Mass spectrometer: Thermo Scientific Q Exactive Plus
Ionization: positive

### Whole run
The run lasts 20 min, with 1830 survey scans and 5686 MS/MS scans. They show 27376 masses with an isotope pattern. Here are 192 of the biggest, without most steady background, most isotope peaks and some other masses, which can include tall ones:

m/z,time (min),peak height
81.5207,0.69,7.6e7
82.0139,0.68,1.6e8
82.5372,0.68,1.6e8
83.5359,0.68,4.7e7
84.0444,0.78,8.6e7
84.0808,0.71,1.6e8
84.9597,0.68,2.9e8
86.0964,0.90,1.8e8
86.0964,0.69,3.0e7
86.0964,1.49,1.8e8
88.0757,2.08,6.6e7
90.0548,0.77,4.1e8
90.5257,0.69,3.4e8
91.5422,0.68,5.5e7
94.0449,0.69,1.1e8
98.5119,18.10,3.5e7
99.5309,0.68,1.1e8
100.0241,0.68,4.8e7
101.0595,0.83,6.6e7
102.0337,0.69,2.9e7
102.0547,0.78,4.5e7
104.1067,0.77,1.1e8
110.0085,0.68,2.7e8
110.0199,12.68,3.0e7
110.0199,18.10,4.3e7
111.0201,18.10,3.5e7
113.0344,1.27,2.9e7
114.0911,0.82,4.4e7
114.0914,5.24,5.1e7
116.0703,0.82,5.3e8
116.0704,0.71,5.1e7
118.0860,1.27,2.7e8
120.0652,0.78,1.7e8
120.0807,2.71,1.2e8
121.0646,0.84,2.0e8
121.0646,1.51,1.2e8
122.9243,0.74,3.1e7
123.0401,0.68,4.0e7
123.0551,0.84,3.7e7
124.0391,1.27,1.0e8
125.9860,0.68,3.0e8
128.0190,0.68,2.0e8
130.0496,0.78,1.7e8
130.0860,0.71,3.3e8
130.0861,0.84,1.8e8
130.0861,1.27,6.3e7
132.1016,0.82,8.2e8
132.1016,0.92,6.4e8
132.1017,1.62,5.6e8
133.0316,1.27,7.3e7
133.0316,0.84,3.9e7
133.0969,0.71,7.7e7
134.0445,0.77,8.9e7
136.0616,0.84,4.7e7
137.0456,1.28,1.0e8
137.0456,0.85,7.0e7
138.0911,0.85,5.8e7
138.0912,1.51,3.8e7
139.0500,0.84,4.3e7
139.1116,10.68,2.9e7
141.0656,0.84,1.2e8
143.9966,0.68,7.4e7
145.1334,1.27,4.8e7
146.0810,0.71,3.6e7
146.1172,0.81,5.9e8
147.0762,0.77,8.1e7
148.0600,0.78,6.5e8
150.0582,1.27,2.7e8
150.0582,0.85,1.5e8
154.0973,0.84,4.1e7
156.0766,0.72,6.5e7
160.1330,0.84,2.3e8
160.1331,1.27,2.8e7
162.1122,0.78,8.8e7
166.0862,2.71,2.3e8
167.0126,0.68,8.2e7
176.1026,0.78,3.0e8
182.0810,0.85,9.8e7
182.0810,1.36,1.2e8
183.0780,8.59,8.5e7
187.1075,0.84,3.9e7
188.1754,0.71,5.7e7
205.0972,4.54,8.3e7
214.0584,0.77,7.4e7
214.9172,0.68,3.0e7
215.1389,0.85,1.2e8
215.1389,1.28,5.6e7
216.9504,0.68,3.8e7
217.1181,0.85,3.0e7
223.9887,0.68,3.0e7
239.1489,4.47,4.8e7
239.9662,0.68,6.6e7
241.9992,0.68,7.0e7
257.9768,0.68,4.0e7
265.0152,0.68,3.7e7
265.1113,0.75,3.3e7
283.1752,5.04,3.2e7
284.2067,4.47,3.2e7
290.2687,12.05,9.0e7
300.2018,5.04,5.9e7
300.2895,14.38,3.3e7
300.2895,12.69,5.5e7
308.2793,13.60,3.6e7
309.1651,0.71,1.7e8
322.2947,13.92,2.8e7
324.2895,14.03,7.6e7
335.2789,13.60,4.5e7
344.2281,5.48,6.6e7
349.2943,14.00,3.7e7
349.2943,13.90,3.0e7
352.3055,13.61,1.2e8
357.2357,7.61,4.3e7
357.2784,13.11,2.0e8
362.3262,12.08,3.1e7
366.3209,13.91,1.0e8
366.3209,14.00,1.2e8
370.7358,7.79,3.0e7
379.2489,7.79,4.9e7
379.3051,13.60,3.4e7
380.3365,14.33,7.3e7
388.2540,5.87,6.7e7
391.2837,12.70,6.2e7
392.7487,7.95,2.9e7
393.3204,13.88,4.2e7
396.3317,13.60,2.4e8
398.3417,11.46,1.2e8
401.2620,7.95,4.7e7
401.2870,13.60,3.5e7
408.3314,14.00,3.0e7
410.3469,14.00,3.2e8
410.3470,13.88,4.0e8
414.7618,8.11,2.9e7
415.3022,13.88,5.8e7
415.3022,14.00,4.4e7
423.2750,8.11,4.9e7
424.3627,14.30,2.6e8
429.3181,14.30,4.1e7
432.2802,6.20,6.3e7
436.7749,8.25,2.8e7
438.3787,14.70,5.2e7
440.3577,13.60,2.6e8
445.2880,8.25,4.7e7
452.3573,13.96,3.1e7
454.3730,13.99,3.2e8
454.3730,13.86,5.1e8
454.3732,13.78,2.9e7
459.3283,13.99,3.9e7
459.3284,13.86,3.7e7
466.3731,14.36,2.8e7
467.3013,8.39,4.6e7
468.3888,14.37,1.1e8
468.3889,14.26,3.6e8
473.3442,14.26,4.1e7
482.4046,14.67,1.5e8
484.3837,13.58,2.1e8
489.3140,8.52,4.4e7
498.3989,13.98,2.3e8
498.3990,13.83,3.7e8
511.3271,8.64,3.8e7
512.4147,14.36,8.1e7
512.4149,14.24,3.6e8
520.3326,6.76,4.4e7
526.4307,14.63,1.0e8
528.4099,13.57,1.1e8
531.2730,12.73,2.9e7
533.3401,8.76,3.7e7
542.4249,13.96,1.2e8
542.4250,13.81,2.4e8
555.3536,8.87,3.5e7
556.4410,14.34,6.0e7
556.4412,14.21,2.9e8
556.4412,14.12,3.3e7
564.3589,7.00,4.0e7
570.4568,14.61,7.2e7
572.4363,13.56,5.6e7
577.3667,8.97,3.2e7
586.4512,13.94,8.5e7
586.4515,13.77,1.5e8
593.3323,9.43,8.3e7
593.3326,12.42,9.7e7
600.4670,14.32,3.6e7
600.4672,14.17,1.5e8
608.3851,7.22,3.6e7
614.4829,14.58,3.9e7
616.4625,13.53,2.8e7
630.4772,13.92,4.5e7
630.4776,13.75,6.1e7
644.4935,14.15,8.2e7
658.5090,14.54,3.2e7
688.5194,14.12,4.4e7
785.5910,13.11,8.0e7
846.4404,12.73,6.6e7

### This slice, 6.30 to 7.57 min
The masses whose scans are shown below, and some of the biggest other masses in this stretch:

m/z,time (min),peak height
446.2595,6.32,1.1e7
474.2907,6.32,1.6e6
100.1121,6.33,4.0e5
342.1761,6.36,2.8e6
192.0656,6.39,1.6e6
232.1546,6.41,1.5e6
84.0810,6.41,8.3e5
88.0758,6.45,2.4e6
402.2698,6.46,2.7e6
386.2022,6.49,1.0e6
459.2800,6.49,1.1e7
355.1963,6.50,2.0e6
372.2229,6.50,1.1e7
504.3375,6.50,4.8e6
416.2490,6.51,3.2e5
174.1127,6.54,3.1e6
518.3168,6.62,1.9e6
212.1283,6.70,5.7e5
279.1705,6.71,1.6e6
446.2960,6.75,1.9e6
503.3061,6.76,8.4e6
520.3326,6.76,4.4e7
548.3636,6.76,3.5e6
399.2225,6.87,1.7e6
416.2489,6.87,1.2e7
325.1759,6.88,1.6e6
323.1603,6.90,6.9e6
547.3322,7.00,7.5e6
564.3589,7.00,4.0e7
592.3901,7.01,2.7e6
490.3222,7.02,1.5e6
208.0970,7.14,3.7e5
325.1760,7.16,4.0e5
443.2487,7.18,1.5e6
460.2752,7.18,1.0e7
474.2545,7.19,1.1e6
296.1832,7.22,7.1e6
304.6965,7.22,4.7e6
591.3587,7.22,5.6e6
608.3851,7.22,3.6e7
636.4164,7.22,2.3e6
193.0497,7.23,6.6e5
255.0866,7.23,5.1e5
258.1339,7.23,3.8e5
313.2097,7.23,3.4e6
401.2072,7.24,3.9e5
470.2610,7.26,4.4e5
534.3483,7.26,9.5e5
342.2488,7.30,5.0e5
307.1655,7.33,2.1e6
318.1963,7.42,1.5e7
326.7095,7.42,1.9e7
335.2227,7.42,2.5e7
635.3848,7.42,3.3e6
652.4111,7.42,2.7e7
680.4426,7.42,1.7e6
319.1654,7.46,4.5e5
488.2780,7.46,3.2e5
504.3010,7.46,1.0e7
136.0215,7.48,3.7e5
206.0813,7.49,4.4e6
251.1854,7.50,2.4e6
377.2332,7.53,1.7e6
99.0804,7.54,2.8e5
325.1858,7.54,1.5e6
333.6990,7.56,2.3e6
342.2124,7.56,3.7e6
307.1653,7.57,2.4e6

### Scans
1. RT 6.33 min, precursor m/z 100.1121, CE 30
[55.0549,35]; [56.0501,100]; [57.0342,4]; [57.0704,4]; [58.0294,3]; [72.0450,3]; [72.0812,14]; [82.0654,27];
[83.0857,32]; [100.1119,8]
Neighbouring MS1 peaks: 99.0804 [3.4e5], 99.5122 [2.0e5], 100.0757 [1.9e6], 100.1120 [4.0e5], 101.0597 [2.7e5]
C6H14N+; most likely C6H13N as [M+H]+. No structure assigned. Estimated probability 0.99.
Candidates for C6H13N [M+H]+, with the chance of each: 45% Cyclohexylamine, NC1CCCCC1; 55% other
Peaks: m/z 55.0549 C4H7+ (C2H7N lost); m/z 56.0501 C3H6N+ (C3H8 lost); m/z 72.0812 C4H10N+ (C2H4 lost); m/z 83.0857 C6H11+ (NH3 lost); m/z 100.1119 C6H14N+ (precursor)

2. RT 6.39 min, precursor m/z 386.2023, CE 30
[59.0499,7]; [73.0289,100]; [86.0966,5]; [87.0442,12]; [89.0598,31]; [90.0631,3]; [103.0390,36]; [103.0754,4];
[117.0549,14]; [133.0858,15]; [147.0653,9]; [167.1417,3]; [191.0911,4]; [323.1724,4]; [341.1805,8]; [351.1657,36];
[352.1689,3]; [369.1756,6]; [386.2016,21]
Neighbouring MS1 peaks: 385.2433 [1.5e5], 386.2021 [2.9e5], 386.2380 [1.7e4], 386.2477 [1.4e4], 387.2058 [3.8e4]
C15H32NO10+; most likely C15H28O10 as [M+NH4]+. No structure assigned. Estimated probability 0.96.
Candidates for C15H28O10 [M+NH4]+, with the chance of each: 17% O=COCCOCCOCCOCCOCCOCCOCC(=O)O (in silico); 4% O=COC(=O)COCCOCCOCCOCCOCCOCCO (in silico); 79% other
Peaks: m/z 59.0499 C3H7O+; m/z 73.0289 C3H5O2+; m/z 87.0442 C4H7O2+; m/z 89.0598 C4H9O2+; m/z 103.0390 C4H7O3+; m/z 117.0549 C5H9O3+; m/z 147.0653 C6H11O4+; m/z 191.0911 C8H15O5+ (C7H17NO5 lost); m/z 341.1805 C14H29O9+ (CH3NO lost); m/z 351.1657 C15H27O9+ (H2O + NH3 lost); m/z 369.1756 C15H29O10+ (NH3 lost); m/z 386.2016 C15H32NO10+ (precursor)

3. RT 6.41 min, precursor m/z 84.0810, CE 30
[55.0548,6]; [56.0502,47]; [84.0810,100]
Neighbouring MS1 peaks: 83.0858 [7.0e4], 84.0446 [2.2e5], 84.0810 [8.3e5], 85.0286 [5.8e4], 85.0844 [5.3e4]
The ion is C5H10N+. Possibly formed in the source. Estimated probability 1.00.
Peaks: m/z 55.0548 C4H7+ (CH3N lost); m/z 56.0502 C3H6N+ (C2H4 lost); m/z 84.0810 C5H10N+ (precursor)

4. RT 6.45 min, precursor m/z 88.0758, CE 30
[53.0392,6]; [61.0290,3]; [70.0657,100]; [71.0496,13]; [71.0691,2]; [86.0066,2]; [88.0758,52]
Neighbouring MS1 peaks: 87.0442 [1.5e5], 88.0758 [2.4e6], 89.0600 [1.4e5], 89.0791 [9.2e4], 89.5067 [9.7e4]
C4H10NO+; most likely C4H9NO as [M+H]+. No structure assigned. Estimated probability 0.95.
Candidates for C4H9NO [M+H]+, with the chance of each: 13% 3-iminobutan-2-ol, CC(=N)C(C)O; 8% 4-iminobutan-2-ol, CC(O)CC=N; 5% 4-iminobutan-1-ol, N=CCCCO; 74% other
Peaks: m/z 53.0392 C4H5+ (H2O + NH3 lost); m/z 70.0657 C4H8N+ (H2O lost); m/z 71.0496 C4H7O+ (NH3 lost); m/z 88.0758 C4H10NO+ (precursor)

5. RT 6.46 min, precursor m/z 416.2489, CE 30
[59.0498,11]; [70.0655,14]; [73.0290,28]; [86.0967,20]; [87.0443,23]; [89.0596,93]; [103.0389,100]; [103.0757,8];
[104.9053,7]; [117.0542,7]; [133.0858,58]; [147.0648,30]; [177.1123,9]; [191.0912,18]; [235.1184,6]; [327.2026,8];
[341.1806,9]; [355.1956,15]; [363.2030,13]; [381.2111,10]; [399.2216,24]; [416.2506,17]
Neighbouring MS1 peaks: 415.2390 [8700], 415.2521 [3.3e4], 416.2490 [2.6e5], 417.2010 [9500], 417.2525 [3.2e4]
The ion is C17H38NO10+. Estimated probability 0.93.
Peaks: m/z 59.0498 C3H7O+; m/z 73.0290 C3H5O2+; m/z 87.0443 C4H7O2+; m/z 89.0596 C4H9O2+; m/z 103.0389 C4H7O3+; m/z 103.0757 C5H11O2+; m/z 117.0542 C5H9O3+; m/z 147.0648 C6H11O4+; m/z 177.1123 C8H17O4+; m/z 191.0912 C8H15O5+; m/z 327.2026 C14H31O8+ (C3H7NO2 lost); m/z 341.1806 C14H29O9+ (C3H9NO lost); m/z 355.1956 C15H31O9+ (C2H7NO lost); m/z 363.2030 C17H31O8+ (2 H2O + NH3 lost); m/z 381.2111 C17H33O9+ (H2O + NH3 lost); m/z 399.2216 C17H35O10+ (NH3 lost); m/z 416.2506 C17H38NO10+ (precursor)

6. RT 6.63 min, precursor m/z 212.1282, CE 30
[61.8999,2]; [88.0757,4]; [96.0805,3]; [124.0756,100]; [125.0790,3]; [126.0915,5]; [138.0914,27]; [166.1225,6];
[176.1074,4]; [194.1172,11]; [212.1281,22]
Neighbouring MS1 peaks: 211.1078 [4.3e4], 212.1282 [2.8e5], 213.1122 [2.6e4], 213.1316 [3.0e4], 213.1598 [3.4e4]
The ion is C11H18NO3+. Estimated probability 1.00.
Peaks: m/z 124.0756 C7H10NO+ (C4H8O2 lost); m/z 126.0915 C7H12NO+ (C4H6O2 lost); m/z 138.0914 C8H12NO+ (C3H6O2 lost); m/z 166.1225 C10H16NO+ (CH2O2 lost); m/z 176.1074 C11H14NO+ (2 H2O lost); m/z 194.1172 C11H16NO2+ (H2O lost); m/z 212.1281 C11H18NO3+ (precursor)

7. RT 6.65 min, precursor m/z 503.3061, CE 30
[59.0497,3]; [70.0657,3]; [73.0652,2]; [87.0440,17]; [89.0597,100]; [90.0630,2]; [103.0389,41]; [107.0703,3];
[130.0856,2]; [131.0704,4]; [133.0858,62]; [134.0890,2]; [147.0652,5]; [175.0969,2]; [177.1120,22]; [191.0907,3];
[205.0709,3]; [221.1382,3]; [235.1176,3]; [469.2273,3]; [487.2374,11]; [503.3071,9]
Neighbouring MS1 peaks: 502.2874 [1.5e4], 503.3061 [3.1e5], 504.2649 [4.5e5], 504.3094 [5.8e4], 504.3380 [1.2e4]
Formula C22H46O12, ion [M+H]+. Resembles undecaethylene glycol (OCCOCCOCCOCCOCCOCCOCCOCCOCCOCCOCCO) but not peak for peak; possibly an isomer.
Peaks: m/z 87.0440 C4H7O2+; m/z 89.0597 C4H9O2+; m/z 107.0703 C4H11O3+; m/z 131.0704 C6H11O3+; m/z 175.0969 C8H15O4+; m/z 177.1120 C8H17O4+; m/z 221.1382 C10H21O5+; m/z 503.3071 C22H47O12+ (precursor)

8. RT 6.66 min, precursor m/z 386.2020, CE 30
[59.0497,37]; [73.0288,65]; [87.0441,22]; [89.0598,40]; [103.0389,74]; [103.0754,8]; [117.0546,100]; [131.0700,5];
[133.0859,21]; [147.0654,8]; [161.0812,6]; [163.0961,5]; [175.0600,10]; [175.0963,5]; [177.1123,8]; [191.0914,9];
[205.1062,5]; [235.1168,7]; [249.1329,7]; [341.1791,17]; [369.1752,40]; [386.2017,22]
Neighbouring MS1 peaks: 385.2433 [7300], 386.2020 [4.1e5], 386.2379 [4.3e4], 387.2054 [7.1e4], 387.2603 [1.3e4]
C15H32NO10+; most likely C15H28O10 as [M+NH4]+. No structure assigned. Estimated probability 0.92.
Candidates for C15H28O10 [M+NH4]+, with the chance of each: 11% COC(=O)COCCOCCOCCOCCOCCOCC(=O)O; 4% O=COCCOCCOCCOCCOCCOCCOCC(=O)O (in silico); 85% other
Peaks: m/z 59.0497 C3H7O+; m/z 73.0288 C3H5O2+; m/z 87.0441 C4H7O2+; m/z 89.0598 C4H9O2+; m/z 103.0389 C4H7O3+; m/z 103.0754 C5H11O2+; m/z 117.0546 C5H9O3+; m/z 131.0700 C6H11O3+; m/z 147.0654 C6H11O4+; m/z 161.0812 C7H13O4+; m/z 163.0961 C7H15O4+; m/z 175.0600 C7H11O5+; m/z 175.0963 C8H15O4+; m/z 177.1123 C8H17O4+; m/z 191.0914 C8H15O5+ (C7H17NO5 lost); m/z 205.1062 C9H17O5+ (C6H15NO5 lost); m/z 235.1168 C10H19O6+ (C5H13NO4 lost); m/z 249.1329 C11H21O6+ (C4H11NO4 lost); m/z 341.1791 C14H29O9+ (CH3NO lost); m/z 369.1752 C15H29O10+ (NH3 lost); m/z 386.2017 C15H32NO10+ (precursor)

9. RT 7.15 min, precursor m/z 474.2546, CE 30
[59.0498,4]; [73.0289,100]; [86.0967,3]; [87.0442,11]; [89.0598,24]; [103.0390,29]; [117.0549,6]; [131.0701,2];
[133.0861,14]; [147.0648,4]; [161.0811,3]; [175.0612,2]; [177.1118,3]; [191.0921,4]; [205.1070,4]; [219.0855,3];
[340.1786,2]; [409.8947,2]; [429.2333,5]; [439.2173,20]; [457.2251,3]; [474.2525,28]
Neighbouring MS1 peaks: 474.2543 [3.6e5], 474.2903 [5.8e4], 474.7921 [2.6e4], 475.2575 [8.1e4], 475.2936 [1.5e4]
C19H40NO12+; most likely C19H36O12 as [M+NH4]+. No structure assigned. Estimated probability 0.91.
Candidates for C19H36O12 [M+NH4]+, with the chance of each: 16% O=COCCOCCOCCOCCOCCOCCOCCOCCOCC(=O)O (in silico); 84% other
Peaks: m/z 73.0289 C3H5O2+; m/z 87.0442 C4H7O2+; m/z 89.0598 C4H9O2+; m/z 103.0390 C4H7O3+; m/z 117.0549 C5H9O3+; m/z 191.0921 C8H15O5+; m/z 429.2333 C18H37O11+ (CH3NO lost); m/z 439.2173 C19H35O11+ (H2O + NH3 lost); m/z 474.2525 C19H40NO12+ (precursor)

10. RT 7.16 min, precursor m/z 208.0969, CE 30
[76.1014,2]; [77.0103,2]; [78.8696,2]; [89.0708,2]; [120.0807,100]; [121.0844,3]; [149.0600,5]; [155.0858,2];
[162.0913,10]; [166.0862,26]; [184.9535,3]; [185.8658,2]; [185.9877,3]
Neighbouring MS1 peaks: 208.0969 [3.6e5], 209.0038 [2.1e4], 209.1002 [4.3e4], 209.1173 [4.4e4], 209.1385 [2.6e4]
C11H13NO3, seen as [M+H]+; assigned to N-acetylphenylalanine, CC(=O)NC(Cc1ccccc1)C(=O)O. Estimated probability 0.90.
Candidates for C11H13NO3 [M+H]+, with the chance of each: 90% N-acetylphenylalanine, CC(=O)NC(Cc1ccccc1)C(=O)O; 10% other
Peaks: m/z 120.0807 C8H10N+ phenylalanine immonium; m/z 149.0600 C9H9O2+ (C2H5NO lost); m/z 162.0913 C10H12NO+ (CH2O2 lost); m/z 166.0862 C9H12NO2+ (C2H2O lost)

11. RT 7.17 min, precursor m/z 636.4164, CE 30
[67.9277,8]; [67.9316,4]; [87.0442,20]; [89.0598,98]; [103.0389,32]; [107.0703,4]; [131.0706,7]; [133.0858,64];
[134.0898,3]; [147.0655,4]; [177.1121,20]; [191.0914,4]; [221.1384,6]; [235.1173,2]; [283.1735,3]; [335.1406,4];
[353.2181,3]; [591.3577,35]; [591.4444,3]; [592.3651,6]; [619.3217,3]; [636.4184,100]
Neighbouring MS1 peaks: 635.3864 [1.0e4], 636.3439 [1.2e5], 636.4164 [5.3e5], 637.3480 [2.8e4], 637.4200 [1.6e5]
C28H62NO14+; most likely C28H58O14 as [M+NH4]+. No structure assigned. Estimated probability 0.90.
Candidates for C28H58O14 [M+NH4]+, with the chance of each: 19% CCOCCOCCOCCOCCOCCOCCOCCOCCOCCOCCOCCOCCOCCO; 13% OCCOCCOCCOCCOCCOCCOCCCCOCCOCCOCCOCCOCCOCCO (in silico); 68% other
Peaks: m/z 87.0442 C4H7O2+; m/z 89.0598 C4H9O2+; m/z 103.0389 C4H7O3+; m/z 131.0706 C6H11O3+; m/z 147.0655 C6H11O4+; m/z 177.1121 C8H17O4+; m/z 191.0914 C8H15O5+; m/z 221.1384 C10H21O5+; m/z 591.3577 C26H55O14+ (C2H7N lost); m/z 636.4184 C28H62NO14+ (precursor)

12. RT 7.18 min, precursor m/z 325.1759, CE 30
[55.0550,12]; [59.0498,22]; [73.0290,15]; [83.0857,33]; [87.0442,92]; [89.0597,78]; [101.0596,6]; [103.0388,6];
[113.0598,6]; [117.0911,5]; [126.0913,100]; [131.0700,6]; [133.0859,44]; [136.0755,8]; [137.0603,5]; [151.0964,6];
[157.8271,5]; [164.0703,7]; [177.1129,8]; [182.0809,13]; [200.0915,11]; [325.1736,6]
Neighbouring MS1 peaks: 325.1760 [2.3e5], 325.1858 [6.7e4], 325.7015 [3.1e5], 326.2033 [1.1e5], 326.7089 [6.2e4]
The ion is C16H25N2O5+. This ion alone may not settle the call. Estimated probability 0.95.
Peaks: m/z 55.0550 C4H7+; m/z 59.0498 C3H7O+; m/z 73.0290 C3H5O2+; m/z 83.0857 C6H11+; m/z 87.0442 C4H7O2+; m/z 89.0597 C4H9O2+; m/z 101.0596 C5H9O2+; m/z 103.0388 C4H7O3+; m/z 113.0598 C6H9O2+; m/z 117.0911 C6H13O2+; m/z 126.0913 C7H12NO+ (C9H13NO4 lost); m/z 131.0700 C6H11O3+ (C10H14N2O2 lost); m/z 136.0755 C8H10NO+ (C8H15NO4 lost); m/z 137.0603 C8H9O2+ (C8H16N2O3 lost); m/z 151.0964 C6H15O4+ (C10H10N2O lost); m/z 164.0703 C9H10NO2+ (C7H15NO3 lost); m/z 177.1129 C8H17O4+ (C8H8N2O lost); m/z 182.0809 C9H12NO3+ (C7H13NO2 lost); m/z 200.0915 C9H14NO4+ (C7H11NO lost); m/z 325.1736 C16H25N2O5+ (precursor)

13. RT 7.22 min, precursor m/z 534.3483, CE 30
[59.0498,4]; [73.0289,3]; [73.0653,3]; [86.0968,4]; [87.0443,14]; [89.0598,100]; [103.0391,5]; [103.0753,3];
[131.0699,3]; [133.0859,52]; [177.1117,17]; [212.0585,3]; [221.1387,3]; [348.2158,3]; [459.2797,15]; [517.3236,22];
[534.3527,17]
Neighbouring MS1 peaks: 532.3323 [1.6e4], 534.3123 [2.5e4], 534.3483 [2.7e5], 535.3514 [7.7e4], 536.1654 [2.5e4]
C23H52NO12+; most likely C23H48O12 as [M+NH4]+. No structure assigned. Estimated probability 0.98. Class: Organooxygen compounds.
Peaks: m/z 59.0498 C3H7O+; m/z 87.0443 C4H7O2+; m/z 89.0598 C4H9O2+; m/z 103.0391 C4H7O3+; m/z 177.1117 C8H17O4+; m/z 459.2797 C20H43O11+ (C3H9NO lost); m/z 517.3236 C23H49O12+ (NH3 lost); m/z 534.3527 C23H52NO12+ (precursor)

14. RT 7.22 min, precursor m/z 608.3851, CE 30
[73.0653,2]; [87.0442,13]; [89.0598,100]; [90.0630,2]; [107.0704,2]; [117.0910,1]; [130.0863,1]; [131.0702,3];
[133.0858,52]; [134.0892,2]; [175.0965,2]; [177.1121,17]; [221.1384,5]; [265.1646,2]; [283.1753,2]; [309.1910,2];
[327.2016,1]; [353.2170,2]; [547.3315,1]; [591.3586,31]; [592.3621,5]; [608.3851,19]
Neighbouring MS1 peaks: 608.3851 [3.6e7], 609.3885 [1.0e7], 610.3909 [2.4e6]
[M+NH4]+ of HO-PEG13-OH (C26H54O14); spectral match. OCCOCCOCCOCCOCCOCCOCCOCCOCCOCCOCCOCCOCCO Stereochemistry is not determined.
Peaks: m/z 73.0653 C4H9O+; m/z 87.0442 C4H7O2+; m/z 89.0598 C4H9O2+; m/z 117.0910 C6H13O2+; m/z 177.1121 C8H17O4+; m/z 221.1384 C10H21O5+; m/z 265.1646 C12H25O6+; m/z 309.1910 C14H29O7+; m/z 608.3851 C26H58NO14+ (precursor)

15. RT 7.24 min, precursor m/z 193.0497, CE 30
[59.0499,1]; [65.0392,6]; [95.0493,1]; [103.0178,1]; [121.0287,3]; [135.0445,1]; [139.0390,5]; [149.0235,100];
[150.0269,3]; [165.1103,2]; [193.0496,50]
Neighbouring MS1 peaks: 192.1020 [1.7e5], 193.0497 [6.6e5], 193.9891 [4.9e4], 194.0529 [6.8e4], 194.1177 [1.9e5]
The ion is C10H9O4+. Possibly formed in the source. Estimated probability 1.00.
Peaks: m/z 65.0392 C5H5+ (C5H4O4 lost); m/z 139.0390 C7H7O3+ (C3H2O lost); m/z 149.0235 C8H5O3+ (C2H4O lost); m/z 193.0496 C10H9O4+ (precursor)

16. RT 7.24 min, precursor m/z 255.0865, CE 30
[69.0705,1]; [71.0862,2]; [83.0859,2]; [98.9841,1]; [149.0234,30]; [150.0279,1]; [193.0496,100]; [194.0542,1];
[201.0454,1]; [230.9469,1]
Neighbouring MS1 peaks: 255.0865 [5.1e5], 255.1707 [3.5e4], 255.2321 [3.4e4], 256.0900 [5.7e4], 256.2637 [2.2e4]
C12H15O6+; most likely C12H14O6 as [M+H]+. No structure assigned. Estimated probability 0.99. Class: Benzene and substituted derivatives.
Candidates for C12H14O6 [M+H]+, with the chance of each: 31% Bis(2-Hydroxyethyl) terephthalate, O=C(OCCO)c1ccc(C(=O)OCCO)cc1; 16% bis(2-hydroxyethyl) benzene-1,2-dicarboxylate, O=C(OCCO)c1ccccc1C(=O)OCCO; 53% other
Peaks: m/z 149.0234 C8H5O3+ (C4H10O3 lost); m/z 193.0496 C10H9O4+ (C2H6O2 lost)

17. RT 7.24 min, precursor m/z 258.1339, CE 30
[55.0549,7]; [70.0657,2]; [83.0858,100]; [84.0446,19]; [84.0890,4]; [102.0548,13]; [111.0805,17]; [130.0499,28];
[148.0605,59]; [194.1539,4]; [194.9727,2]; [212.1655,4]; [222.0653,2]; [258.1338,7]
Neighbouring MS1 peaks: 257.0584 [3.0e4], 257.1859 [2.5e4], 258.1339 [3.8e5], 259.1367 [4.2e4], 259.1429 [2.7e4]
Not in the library, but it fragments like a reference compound (CCCC=CC(=O)NC(CCC(=O)O)C(=O)O) offset by +14.0157 = +CH2. Likely C12H19NO5, observed as [M+H]+. Treat the relationship as a lead only.
Peaks: m/z 70.0657 C4H8N+ (C8H12O5 lost); m/z 83.0858 C6H11+ (C6H9NO5 lost); m/z 84.0446 C4H6NO+ (C8H14O4 lost); m/z 102.0548 C4H8NO2+ (C8H12O3 lost); m/z 111.0805 C7H11O+ (C5H9NO4 lost); m/z 130.0499 C5H8NO3+ (C7H12O2 lost); m/z 148.0605 C5H10NO4+ (C7H10O lost); m/z 258.1338 C12H20NO5+ (precursor)

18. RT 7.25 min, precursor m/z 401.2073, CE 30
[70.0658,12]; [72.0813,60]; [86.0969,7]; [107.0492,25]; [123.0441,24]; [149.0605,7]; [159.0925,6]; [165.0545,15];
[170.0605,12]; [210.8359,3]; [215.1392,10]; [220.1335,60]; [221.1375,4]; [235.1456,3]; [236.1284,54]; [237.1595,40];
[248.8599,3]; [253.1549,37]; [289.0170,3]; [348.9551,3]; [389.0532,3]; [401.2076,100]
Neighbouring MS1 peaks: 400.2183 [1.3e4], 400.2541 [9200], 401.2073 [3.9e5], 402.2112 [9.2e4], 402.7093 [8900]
C22H29N2O5+; most likely C22H28N2O5 as [M+H]+. No structure assigned. Estimated probability 0.97.
Candidates for C22H28N2O5 [M+H]+, with the chance of each: 21% O=C(CCc1ccc(O)cc1)NCCCCNC(=O)CCc1ccc(O)c(O)c1 (in silico); 79% other
Peaks: m/z 70.0658 C4H8N+; m/z 72.0813 C4H10N+; m/z 86.0969 C5H12N+; m/z 107.0492 C7H7O+; m/z 123.0441 C7H7O2+; m/z 149.0605 C9H9O2+; m/z 159.0925 C10H11N2+; m/z 165.0545 C9H9O3+; m/z 170.0605 C11H8NO+; m/z 215.1392 C10H19N2O3+ (C12H10O2 lost); m/z 220.1335 C13H18NO2+ (C9H11NO3 lost); m/z 236.1284 C13H18NO3+ (C9H11NO2 lost); m/z 237.1595 C13H21N2O2+ (C9H8O3 lost); m/z 253.1549 C13H21N2O3+ (C9H8O2 lost); m/z 401.2076 C22H29N2O5+ (precursor)

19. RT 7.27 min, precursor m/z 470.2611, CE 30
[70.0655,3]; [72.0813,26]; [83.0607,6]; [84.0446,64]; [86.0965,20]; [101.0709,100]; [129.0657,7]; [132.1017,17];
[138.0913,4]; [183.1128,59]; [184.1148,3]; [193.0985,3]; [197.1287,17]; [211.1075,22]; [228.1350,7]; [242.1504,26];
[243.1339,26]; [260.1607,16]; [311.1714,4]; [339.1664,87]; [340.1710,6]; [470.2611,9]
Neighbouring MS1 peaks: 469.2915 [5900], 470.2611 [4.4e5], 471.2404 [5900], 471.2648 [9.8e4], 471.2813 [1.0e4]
C21H36N5O7+; most likely C21H35N5O7 as [M+H]+. No structure assigned. Estimated probability 0.96. Class: Polypeptides.
Peaks: m/z 72.0813 C4H10N+; m/z 83.0607 C4H7N2+; m/z 84.0446 C4H6NO+; m/z 86.0965 C5H12N+; m/z 101.0709 C4H9N2O+; m/z 129.0657 C5H9N2O2+; m/z 132.1017 C6H14NO2+; m/z 138.0913 C8H12NO+; m/z 183.1128 C9H15N2O2+; m/z 197.1287 C10H17N2O2+; m/z 211.1075 C10H15N2O3+; m/z 228.1350 C10H18N3O3+; m/z 242.1504 C11H20N3O3+; m/z 243.1339 C11H19N2O4+; m/z 260.1607 C11H22N3O4+; m/z 339.1664 C15H23N4O5+ (C6H13NO2 lost); m/z 470.2611 C21H36N5O7+ (precursor)

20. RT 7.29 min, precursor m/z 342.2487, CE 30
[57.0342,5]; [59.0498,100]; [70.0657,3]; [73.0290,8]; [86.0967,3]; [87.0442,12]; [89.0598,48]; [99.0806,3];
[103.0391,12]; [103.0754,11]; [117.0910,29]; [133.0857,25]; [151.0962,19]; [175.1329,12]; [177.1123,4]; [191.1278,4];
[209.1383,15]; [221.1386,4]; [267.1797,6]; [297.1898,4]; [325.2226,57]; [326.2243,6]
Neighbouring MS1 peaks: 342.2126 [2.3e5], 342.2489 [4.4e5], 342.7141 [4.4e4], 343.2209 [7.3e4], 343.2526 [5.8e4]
C15H36NO7+; most likely C15H32O7 as [M+NH4]+. No structure assigned. Estimated probability 0.96.
Candidates for C15H32O7 [M+NH4]+, with the chance of each: 13% OCCCOCCCOCCCOCCOCCOCCO (in silico); 3% CC(CO)OCC(C)OCC(C)OCCOCCOCCO (in silico); 84% other
Peaks: m/z 57.0342 C3H5O+; m/z 59.0498 C3H7O+; m/z 73.0290 C3H5O2+; m/z 87.0442 C4H7O2+; m/z 89.0598 C4H9O2+; m/z 103.0391 C4H7O3+; m/z 103.0754 C5H11O2+; m/z 117.0910 C6H13O2+; m/z 151.0962 C6H15O4+ (C9H21NO3 lost); m/z 175.1329 C9H19O3+; m/z 177.1123 C8H17O4+; m/z 209.1383 C9H21O5+ (C6H15NO2 lost); m/z 267.1797 C12H27O6+ (C3H9NO lost); m/z 297.1898 C13H29O7+ (C2H7N lost); m/z 325.2226 C15H33O7+ (NH3 lost)

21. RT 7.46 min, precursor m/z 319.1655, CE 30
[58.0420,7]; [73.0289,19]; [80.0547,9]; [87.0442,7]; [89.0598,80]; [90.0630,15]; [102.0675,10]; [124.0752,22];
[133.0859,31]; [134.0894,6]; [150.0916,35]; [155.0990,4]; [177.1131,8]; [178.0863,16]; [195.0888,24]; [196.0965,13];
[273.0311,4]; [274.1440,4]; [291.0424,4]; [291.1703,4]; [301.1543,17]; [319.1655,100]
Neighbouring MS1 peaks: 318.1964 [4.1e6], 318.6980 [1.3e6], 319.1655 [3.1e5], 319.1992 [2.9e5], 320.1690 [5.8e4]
C17H23N2O4+; most likely C17H22N2O4 as [M+H]+. No structure assigned. Estimated probability 0.74. The spectrum may be mixed.
Peaks: m/z 73.0289 C3H5O2+; m/z 87.0442 C4H7O2+; m/z 124.0752 C7H10NO+ (C10H13NO3 lost); m/z 150.0916 C9H12NO+ (C8H11NO3 lost); m/z 178.0863 C10H12NO2+ (C7H11NO2 lost); m/z 195.0888 C10H13NO3+•; m/z 196.0965 C10H14NO3+ (C7H9NO lost); m/z 274.1440 C16H20NO3+ (CH3NO lost); m/z 291.1703 C16H23N2O3+ (CO lost); m/z 301.1543 C17H21N2O3+ (H2O lost); m/z 319.1655 C17H23N2O4+ (precursor)

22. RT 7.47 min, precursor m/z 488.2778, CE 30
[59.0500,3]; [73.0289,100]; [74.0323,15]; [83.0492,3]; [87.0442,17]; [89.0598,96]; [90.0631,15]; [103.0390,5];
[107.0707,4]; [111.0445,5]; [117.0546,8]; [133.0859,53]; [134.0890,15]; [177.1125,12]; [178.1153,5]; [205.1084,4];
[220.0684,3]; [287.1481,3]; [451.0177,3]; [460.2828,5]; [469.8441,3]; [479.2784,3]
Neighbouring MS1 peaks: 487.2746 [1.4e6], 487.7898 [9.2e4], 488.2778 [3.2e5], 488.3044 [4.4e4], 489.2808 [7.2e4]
Tentatively COC(=O)COCCOCCOCCOCCOCCOCCOCCOCCOCCO (C21H42O12, [M+H]+). What was isolated is the M+1 isotope of that ion. Estimated probability 0.54.

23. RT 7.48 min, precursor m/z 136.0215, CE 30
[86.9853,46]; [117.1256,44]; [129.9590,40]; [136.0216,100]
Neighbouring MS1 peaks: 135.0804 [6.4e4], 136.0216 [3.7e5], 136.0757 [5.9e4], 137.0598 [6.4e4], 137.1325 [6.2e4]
Ion formula probably C7H6NS+.

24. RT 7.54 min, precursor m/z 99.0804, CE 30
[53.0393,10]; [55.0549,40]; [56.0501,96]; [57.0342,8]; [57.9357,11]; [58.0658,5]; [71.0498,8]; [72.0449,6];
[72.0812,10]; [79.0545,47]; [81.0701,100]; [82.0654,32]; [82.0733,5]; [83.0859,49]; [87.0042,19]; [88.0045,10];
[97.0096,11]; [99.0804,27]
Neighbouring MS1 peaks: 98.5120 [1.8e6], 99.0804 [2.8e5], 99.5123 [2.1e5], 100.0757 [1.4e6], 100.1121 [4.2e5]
The ion is C6H11O+. Possibly formed in the source. The spectrum may be mixed.

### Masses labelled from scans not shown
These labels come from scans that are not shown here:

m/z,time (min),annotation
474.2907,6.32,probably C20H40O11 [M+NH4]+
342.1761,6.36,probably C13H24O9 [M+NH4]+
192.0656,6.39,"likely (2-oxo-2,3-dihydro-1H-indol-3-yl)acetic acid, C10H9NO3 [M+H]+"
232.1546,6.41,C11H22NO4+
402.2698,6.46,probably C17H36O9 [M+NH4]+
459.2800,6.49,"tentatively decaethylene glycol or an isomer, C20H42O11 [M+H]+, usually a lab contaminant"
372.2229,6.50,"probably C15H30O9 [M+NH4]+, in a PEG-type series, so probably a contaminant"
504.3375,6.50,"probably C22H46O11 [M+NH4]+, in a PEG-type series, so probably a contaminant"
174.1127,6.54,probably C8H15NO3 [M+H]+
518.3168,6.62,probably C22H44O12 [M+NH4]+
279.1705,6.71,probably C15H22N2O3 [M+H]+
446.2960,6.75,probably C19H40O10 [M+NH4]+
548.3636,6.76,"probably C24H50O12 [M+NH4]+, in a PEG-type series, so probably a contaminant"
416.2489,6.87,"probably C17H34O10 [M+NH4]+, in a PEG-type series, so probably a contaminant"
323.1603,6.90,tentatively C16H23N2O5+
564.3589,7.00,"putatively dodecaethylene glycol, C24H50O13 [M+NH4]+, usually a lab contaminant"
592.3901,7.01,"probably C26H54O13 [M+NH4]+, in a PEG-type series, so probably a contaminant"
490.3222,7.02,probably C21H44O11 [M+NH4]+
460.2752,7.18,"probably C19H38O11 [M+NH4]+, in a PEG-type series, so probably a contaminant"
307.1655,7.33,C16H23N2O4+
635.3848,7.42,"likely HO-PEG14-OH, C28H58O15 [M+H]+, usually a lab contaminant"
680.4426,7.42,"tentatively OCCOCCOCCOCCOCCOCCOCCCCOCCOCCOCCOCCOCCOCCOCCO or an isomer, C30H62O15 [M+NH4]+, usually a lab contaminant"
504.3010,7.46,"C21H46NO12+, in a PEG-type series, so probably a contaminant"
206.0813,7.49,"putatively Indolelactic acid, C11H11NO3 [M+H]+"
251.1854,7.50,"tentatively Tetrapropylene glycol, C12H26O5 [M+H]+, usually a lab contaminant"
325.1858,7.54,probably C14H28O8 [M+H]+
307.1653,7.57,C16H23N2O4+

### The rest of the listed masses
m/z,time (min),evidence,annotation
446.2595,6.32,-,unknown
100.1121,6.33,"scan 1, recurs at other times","probably C6H13N [M+H]+ (perhaps background, or a peak's tail)"
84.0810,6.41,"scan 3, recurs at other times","C5H10N+ (perhaps background, or a peak's tail)"
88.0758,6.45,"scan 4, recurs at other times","probably C4H9NO [M+H]+ (perhaps background, or a peak's tail)"
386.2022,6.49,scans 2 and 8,probably C15H28O10 [M+NH4]+
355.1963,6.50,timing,"probably [M+H]+ of the molecule that gives 372.2229 (C15H30O9), in a PEG-type series, so probably a contaminant"
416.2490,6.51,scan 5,C17H38NO10+
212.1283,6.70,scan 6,C11H18NO3+
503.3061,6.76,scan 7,"tentatively undecaethylene glycol or an isomer, C22H46O12 [M+H]+, usually a lab contaminant"
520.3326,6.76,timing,"probably [M+NH4]+ of the molecule that gives 503.3061 (tentatively undecaethylene glycol or an isomer), usually a lab contaminant"
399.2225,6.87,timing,"probably [M+H]+ of the molecule that gives 416.2489 (C17H34O10), in a PEG-type series, so probably a contaminant"
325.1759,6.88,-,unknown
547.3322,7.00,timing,"probably [M+H]+ of the molecule that gives 564.3589 (putatively dodecaethylene glycol), usually a lab contaminant"
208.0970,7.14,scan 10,"N-acetylphenylalanine, C11H13NO3 [M+H]+"
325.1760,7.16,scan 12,probably C16H25N2O5+
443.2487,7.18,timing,"probably [M+H]+ of the molecule that gives 460.2752 (C19H38O11), in a PEG-type series, so probably a contaminant"
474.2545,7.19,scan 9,probably C19H36O12 [M+NH4]+
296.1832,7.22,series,"probably an ethoxylated polymer, one of a series 44.026 Da apart in neutral mass"
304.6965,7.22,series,"probably an ethoxylated polymer, one of a series 44.026 Da apart in neutral mass"
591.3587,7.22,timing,"probably [M+H]+ of the molecule that gives 608.3851 (putatively HO-PEG13-OH), usually a lab contaminant"
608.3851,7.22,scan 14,"putatively HO-PEG13-OH, C26H54O14 [M+NH4]+, usually a lab contaminant"
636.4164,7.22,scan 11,"probably C28H58O14 [M+NH4]+, in a PEG-type series, so probably a contaminant"
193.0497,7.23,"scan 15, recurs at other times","C10H9O4+ (perhaps background, or a peak's tail)"
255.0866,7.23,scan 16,probably C12H14O6 [M+H]+
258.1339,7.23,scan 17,probably C12H19NO5 [M+H]+
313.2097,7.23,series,"probably an ethoxylated polymer, one of a series 44.026 Da apart in neutral mass"
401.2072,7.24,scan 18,probably C22H28N2O5 [M+H]+
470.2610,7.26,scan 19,probably C21H35N5O7 [M+H]+
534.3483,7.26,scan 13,probably C23H48O12 [M+NH4]+
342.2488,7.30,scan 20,probably C15H32O7 [M+NH4]+
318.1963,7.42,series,"probably an ethoxylated polymer, one of a series 44.026 Da apart in neutral mass"
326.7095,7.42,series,"probably an ethoxylated polymer, one of a series 44.026 Da apart in neutral mass"
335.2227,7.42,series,"probably an ethoxylated polymer, one of a series 44.026 Da apart in neutral mass"
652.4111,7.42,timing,"probably [M+NH4]+ of the molecule that gives 635.3848 (likely HO-PEG14-OH), usually a lab contaminant"
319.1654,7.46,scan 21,probably C17H22N2O4 [M+H]+ (the spectrum may be mixed)
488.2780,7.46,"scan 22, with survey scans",probably an isotope peak of 487.2747
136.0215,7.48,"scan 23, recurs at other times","tentatively C7H6NS+ (perhaps background, or a peak's tail)"
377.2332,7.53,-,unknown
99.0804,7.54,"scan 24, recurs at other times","probably C6H11O+ (the spectrum may be mixed) (perhaps background, or a peak's tail)"
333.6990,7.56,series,"probably an ethoxylated polymer, one of a series 44.026 Da apart in neutral mass"
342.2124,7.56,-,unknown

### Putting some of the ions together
- At 6.50 min, 2 masses probably come from one molecule, C15H30O9, in a PEG-type series, so probably a contaminant: 372.2229 [M+NH4]+ and 355.1963 [M+H]+.
- At 6.76 min, 2 masses probably come from one molecule, tentatively undecaethylene glycol or an isomer (C22H46O12), usually a lab contaminant: 503.3061 [M+H]+ and 520.3326 [M+NH4]+.
- At 6.87 min, 2 masses probably come from one molecule, C17H34O10, in a PEG-type series, so probably a contaminant: 416.2489 [M+NH4]+ and 399.2225 [M+H]+.
- At 7.00 min, 2 masses probably come from one molecule, putatively dodecaethylene glycol (C24H50O13), usually a lab contaminant: 564.3589 [M+NH4]+ and 547.3322 [M+H]+.
- At 7.18 min, 2 masses probably come from one molecule, C19H38O11, in a PEG-type series, so probably a contaminant: 460.2752 [M+NH4]+ and 443.2487 [M+H]+.
- At 7.22 min, 2 masses probably come from one molecule, putatively HO-PEG13-OH (C26H54O14), usually a lab contaminant: 608.3851 [M+NH4]+ and 591.3587 [M+H]+.
- At 7.42 min, 2 masses probably come from one molecule, likely HO-PEG14-OH (C28H58O15), usually a lab contaminant: 635.3848 [M+H]+ and 652.4111 [M+NH4]+.